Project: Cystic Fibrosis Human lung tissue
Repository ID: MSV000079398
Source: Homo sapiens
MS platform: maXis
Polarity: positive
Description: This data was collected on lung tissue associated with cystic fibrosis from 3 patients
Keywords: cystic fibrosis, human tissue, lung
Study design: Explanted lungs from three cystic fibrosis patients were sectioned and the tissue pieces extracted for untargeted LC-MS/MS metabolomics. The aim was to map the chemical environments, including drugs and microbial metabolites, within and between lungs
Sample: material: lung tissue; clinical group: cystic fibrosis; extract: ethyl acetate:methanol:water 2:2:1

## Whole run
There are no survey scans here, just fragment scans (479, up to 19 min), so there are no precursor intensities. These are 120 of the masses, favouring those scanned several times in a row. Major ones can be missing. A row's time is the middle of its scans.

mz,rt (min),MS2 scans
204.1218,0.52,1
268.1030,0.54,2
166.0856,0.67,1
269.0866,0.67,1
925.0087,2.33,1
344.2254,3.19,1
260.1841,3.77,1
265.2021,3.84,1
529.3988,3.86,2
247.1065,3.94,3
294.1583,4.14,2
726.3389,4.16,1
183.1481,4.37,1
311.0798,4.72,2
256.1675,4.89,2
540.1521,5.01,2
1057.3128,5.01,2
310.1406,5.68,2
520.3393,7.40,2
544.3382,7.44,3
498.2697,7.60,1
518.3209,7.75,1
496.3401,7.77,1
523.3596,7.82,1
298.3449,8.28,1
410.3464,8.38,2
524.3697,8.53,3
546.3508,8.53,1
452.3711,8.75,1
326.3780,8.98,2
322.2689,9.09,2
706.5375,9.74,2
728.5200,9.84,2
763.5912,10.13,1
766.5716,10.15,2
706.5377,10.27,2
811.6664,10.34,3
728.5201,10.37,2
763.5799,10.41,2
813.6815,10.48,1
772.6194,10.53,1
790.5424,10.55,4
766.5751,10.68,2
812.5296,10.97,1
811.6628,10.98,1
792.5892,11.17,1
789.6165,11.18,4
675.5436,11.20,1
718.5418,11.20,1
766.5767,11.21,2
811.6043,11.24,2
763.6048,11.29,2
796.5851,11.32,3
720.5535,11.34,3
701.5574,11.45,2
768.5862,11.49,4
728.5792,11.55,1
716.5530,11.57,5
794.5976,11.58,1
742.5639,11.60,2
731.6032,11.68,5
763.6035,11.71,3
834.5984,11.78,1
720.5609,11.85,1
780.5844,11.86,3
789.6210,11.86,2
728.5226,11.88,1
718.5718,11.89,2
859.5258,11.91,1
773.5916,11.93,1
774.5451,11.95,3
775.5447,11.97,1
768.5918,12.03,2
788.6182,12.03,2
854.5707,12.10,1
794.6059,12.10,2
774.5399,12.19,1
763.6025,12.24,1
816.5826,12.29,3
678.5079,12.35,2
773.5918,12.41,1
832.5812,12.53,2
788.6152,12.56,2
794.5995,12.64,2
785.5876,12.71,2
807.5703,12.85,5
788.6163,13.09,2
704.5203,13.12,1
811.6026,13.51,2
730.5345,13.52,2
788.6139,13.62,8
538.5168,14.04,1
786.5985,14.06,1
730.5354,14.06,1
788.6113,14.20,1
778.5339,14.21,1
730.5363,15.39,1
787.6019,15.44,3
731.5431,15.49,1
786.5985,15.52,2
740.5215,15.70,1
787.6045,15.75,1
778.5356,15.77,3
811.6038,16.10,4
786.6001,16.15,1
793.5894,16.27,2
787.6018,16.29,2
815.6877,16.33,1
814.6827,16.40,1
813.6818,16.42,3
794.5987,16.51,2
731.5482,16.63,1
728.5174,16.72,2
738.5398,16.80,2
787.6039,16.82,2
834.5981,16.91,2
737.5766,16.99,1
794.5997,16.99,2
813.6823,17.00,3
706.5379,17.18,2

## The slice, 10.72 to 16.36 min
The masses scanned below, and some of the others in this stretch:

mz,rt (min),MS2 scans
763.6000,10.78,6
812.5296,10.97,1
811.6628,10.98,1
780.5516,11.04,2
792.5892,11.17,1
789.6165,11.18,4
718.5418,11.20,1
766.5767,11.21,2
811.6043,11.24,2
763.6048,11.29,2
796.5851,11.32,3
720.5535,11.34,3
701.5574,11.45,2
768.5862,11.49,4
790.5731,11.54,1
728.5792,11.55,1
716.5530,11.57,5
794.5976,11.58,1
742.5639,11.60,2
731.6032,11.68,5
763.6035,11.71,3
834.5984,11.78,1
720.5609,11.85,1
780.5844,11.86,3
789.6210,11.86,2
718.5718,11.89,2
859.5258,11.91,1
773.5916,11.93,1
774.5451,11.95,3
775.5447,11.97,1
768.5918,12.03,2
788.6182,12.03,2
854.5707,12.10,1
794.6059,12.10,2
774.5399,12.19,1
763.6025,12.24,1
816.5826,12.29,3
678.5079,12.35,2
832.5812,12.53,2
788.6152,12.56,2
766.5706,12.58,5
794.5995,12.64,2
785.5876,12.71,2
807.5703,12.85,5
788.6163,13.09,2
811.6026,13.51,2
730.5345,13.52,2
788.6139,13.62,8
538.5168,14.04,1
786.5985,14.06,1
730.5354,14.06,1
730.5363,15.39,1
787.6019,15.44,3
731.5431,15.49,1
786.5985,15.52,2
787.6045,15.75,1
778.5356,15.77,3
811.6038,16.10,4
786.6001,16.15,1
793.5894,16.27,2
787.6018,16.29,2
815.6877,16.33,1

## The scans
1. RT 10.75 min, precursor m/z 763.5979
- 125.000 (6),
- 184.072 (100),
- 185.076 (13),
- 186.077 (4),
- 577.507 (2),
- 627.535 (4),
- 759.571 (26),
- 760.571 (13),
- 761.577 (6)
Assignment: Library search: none. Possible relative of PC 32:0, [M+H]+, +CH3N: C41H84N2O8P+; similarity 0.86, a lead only. No formula scored well.

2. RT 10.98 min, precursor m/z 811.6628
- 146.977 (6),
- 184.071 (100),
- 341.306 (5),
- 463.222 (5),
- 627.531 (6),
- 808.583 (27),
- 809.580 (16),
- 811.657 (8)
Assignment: The ion is C47H92N2O6P+. Some main peaks are unassigned, so the spectrum may be mixed.

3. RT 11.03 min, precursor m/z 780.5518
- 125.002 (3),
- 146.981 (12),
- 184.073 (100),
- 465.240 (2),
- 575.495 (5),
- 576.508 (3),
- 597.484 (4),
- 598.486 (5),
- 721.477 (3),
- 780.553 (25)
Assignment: Ion formula probably C42H80NNaO8P+. Likely class: Glycerophospholipids.
Annotated peaks:
  146.981 C2H5NaO4P+
  780.553 C42H80NNaO8P+ (precursor)

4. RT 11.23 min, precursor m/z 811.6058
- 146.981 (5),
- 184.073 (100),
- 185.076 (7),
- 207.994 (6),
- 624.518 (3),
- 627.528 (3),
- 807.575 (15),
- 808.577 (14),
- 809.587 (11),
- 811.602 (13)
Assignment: A weak lead: PC 38:4, C46H84NO8P, [M+H]+. What was isolated is the M+1 isotope of that ion.

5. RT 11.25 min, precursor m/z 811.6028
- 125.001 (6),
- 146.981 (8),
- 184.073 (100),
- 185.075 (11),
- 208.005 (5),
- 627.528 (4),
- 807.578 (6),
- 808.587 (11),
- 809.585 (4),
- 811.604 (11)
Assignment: Probably PC 38:4, C46H84NO8P, as [M+H]+. What was isolated is the M+1 isotope of that ion.

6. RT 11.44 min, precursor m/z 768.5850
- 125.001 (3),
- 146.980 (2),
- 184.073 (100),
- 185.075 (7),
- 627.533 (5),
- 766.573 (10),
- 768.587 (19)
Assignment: Probably PC O-36:4, C44H82NO7P, as [M+H]+. A better scan would help confirm this.
Annotated peaks:
  627.533 C41H71O4+
  768.587 C44H83NO7P+ (precursor)

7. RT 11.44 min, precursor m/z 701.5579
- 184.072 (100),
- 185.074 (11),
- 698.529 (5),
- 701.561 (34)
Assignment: Probably SM 34:2;O2, C39H77N2O6P, as [M+H]+.

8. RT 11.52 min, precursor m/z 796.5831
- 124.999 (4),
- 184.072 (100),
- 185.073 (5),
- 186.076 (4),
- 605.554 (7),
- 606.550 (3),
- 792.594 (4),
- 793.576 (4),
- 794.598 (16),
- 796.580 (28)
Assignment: Ion formula probably C45H83NO8P+. Likely class: Glycerophospholipids.

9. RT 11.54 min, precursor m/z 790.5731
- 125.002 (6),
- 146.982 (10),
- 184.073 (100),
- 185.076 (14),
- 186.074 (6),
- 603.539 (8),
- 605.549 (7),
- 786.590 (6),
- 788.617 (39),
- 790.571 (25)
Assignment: Comes out with scan 6, and together they fit one molecule, C44H82NO7P, as [M+H]+ there and [M+Na]+ here. The ion is then C44H82NNaO7P+.
Annotated peaks:
  146.982 C2H5NaO4P+
  186.074 C6H13NNaO4+
  790.571 C44H82NNaO7P+ (precursor)

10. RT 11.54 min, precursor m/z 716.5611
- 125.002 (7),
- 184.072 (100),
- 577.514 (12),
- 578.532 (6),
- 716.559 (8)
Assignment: Ion C40H79NO7P+, likely [M+H]+ of C40H78NO7P; structure open. Likely class: Glycerophospholipids.
Annotated peaks:
  577.514 C37H69O4+
  716.559 C40H79NO7P+ (precursor)

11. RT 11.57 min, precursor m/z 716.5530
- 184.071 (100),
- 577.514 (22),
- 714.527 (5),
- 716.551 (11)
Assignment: Probably PC O-32:2, C40H78NO7P, as [M+H]+.
Annotated peaks:
  577.514 C37H69O4+
  716.551 C40H79NO7P+ (precursor)

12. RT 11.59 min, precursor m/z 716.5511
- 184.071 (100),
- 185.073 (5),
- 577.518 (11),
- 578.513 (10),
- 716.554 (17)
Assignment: Ion formula probably C40H79NO7P+. A better scan would help confirm this.

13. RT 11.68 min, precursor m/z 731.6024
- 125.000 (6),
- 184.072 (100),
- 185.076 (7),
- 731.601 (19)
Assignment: The ion is C41H84N2O6P+. Likely class: Sphingolipids. A better scan would help confirm this.

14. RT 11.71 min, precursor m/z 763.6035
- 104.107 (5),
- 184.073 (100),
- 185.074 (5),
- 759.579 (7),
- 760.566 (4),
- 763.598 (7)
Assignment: Probably PC 34:0, C42H84NO8P, as [M+H]+. What was isolated is the M+1 isotope of that ion.

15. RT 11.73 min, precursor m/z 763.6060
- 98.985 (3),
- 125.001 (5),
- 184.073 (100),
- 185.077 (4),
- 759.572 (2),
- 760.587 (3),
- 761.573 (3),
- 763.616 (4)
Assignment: Probably PC 34:0, C42H84NO8P, as [M+H]+. What was isolated is the M+1 isotope of that ion.

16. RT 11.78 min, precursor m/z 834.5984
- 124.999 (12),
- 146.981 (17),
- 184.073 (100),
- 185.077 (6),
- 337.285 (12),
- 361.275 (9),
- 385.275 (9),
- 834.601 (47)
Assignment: Probably PC 40:6, C48H84NO8P, as [M+H]+.
Annotated peaks:
  337.285 C18H42O3P+
  361.275 C23H37O3+
  834.601 C48H85NO8P+ (precursor)

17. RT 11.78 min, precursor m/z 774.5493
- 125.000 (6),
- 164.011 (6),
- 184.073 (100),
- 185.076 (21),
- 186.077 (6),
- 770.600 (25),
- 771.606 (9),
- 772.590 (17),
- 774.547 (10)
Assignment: Ion formula probably C45H77NO7P+.
Annotated peaks:
  164.011 C4H7NO4P+
  774.547 C45H77NO7P+ (precursor)

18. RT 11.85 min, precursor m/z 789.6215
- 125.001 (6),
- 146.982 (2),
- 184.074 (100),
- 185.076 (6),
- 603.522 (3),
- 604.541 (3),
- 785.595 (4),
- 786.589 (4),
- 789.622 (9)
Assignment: A weak lead: PC 36:1, C44H86NO8P, [M+H]+. What was isolated is the M+1 isotope of that ion.

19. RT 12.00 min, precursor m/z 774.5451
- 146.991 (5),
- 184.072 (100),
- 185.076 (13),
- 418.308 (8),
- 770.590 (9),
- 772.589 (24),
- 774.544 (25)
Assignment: Ion formula probably C45H77NO7P+. Likely class: Glycerophospholipids.

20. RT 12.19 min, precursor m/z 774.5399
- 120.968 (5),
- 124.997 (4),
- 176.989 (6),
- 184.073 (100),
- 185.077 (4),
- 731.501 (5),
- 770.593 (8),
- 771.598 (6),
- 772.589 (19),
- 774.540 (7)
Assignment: Ion formula probably C45H77NO7P+. Likely class: Glycerophospholipids.
Annotated peaks:
  120.968 C2H2O4P+
  731.501 C43H72O7P+ (C2H5N lost)
  774.540 C45H77NO7P+ (precursor)

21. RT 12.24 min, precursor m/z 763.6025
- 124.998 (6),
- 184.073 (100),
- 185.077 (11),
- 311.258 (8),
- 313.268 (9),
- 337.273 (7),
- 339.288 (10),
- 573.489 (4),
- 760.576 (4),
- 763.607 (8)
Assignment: A weak lead: PC 34:0, C42H84NO8P, [M+H]+. What was isolated is the M+1 isotope of that ion.

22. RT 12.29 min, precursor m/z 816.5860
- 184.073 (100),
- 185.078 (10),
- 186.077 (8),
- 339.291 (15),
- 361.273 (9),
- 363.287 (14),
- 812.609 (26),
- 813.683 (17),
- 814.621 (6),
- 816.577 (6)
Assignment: Ion formula probably C46H84NNaO7P+. Likely class: Glycerophospholipids. Another ion of the same compound would help confirm this.
Annotated peaks:
  361.273 C23H37O3+
  816.577 C46H84NNaO7P+ (precursor)

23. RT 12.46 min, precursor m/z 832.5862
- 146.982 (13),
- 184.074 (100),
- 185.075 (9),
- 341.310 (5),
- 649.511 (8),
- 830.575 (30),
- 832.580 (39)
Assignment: A weak lead: PC 40:7, C48H82NO8P, [M+H]+. A better scan would help confirm this.

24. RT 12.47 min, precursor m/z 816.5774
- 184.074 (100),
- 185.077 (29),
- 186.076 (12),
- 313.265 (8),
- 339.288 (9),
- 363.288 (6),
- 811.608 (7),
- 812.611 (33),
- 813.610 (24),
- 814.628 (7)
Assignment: A weak lead: PC 36:3;O2, C44H82NO10P, [M+H]+.
Annotated peaks:
  339.288 C21H39O3+
  363.288 C23H39O3+

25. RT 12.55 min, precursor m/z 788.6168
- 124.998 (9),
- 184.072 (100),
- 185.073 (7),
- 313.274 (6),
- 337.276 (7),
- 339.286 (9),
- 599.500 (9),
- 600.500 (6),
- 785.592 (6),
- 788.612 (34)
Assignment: Lipid: PC 36:1 (C44H86NO8P, [M+H]+).
Annotated peaks:
  313.274 C19H37O3+
  339.286 C21H39O3+
  788.612 C44H87NO8P+ (precursor)

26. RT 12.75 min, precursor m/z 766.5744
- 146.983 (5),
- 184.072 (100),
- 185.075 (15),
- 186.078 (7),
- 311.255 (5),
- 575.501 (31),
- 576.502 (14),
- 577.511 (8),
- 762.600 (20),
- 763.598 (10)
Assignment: Ion formula probably C44H81NO7P+. A better scan would help confirm this.
Annotated peaks:
  146.983 C4H4O4P+
  311.255 C19H35O3+
  575.501 C37H67O4+

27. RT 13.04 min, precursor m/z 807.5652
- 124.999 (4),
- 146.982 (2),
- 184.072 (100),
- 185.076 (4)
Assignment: A weak lead: PC 38:6, C46H80NO8P, [M+H]+. What was isolated is the M+1 isotope of that ion.

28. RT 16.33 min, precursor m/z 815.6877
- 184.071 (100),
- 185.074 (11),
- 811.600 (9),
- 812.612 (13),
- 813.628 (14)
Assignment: Ion formula probably C47H94N2O6P+. What was isolated is the M+2 isotope of that ion.

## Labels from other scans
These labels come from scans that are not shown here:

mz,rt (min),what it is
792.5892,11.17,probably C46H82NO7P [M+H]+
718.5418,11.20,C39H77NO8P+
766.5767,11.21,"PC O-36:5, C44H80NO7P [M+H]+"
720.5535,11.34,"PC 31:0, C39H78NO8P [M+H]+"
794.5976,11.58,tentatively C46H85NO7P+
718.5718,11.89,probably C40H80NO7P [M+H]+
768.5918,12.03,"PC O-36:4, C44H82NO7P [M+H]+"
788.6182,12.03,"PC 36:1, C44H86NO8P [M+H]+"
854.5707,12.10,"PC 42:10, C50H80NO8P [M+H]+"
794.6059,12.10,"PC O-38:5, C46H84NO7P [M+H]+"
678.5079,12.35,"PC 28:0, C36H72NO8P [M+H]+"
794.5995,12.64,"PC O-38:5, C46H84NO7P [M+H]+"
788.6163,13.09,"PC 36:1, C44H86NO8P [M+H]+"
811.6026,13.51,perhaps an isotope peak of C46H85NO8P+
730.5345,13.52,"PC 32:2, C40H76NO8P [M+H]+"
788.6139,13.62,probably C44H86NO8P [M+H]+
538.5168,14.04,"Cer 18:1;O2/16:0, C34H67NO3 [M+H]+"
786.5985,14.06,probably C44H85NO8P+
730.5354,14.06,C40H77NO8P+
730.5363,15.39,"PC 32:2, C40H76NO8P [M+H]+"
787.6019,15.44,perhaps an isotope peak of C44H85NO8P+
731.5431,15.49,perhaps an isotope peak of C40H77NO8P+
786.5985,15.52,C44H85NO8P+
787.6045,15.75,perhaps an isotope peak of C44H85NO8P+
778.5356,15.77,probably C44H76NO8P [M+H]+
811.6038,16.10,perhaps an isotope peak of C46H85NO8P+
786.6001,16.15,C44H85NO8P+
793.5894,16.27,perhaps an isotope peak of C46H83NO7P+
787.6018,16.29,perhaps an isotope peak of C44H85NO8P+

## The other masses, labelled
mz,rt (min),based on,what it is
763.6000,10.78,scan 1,unknown
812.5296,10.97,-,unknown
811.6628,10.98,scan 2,probably C47H92N2O6P+ (the spectrum may be mixed)
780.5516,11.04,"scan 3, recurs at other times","tentatively C42H80NNaO8P+ (perhaps background, or a peak's tail)"
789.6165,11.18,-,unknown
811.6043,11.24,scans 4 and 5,perhaps an isotope peak of C46H85NO8P+
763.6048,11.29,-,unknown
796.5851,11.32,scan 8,tentatively C45H83NO8P+
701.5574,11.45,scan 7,"likely SM 34:2;O2, C39H77N2O6P [M+H]+"
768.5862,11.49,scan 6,"likely PC O-36:4, C44H82NO7P [M+H]+"
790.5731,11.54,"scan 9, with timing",probably [M+Na]+ of the molecule that gives 768.5862 (likely PC O-36:4)
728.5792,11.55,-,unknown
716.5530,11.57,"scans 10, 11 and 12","likely PC O-32:2, C40H78NO7P [M+H]+"
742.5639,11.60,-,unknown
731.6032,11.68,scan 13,probably C41H84N2O6P+
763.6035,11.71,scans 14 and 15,perhaps an isotope peak of C42H85NO8P+
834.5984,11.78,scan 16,"likely PC 40:6, C48H84NO8P [M+H]+"
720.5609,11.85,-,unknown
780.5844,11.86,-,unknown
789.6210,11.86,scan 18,perhaps an isotope peak of C44H87NO8P+
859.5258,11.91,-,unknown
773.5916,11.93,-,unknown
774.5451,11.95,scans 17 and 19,tentatively C45H77NO7P+
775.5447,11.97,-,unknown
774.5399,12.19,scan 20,tentatively C45H77NO7P+
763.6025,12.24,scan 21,perhaps an isotope peak of C42H85NO8P+
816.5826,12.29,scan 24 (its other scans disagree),"tentatively PC 36:3;O2, C44H82NO10P [M+H]+"
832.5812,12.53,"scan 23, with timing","tentatively PC 40:7, C48H82NO8P [M+H]+, though it may just be [M+2Na-H]+ of the molecule that gives 788.6152 (PC 36:1)"
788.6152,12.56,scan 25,"PC 36:1, C44H86NO8P [M+H]+"
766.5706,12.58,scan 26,tentatively C44H81NO7P+
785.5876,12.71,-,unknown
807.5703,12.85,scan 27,perhaps an isotope peak of C46H81NO8P+
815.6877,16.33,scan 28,perhaps an isotope peak of C47H94N2O6P+

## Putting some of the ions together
- At 11.49 min, 2 masses probably come from one molecule, likely PC O-36:4 (C44H82NO7P): 768.5862 [M+H]+ and 790.5731 [M+Na]+.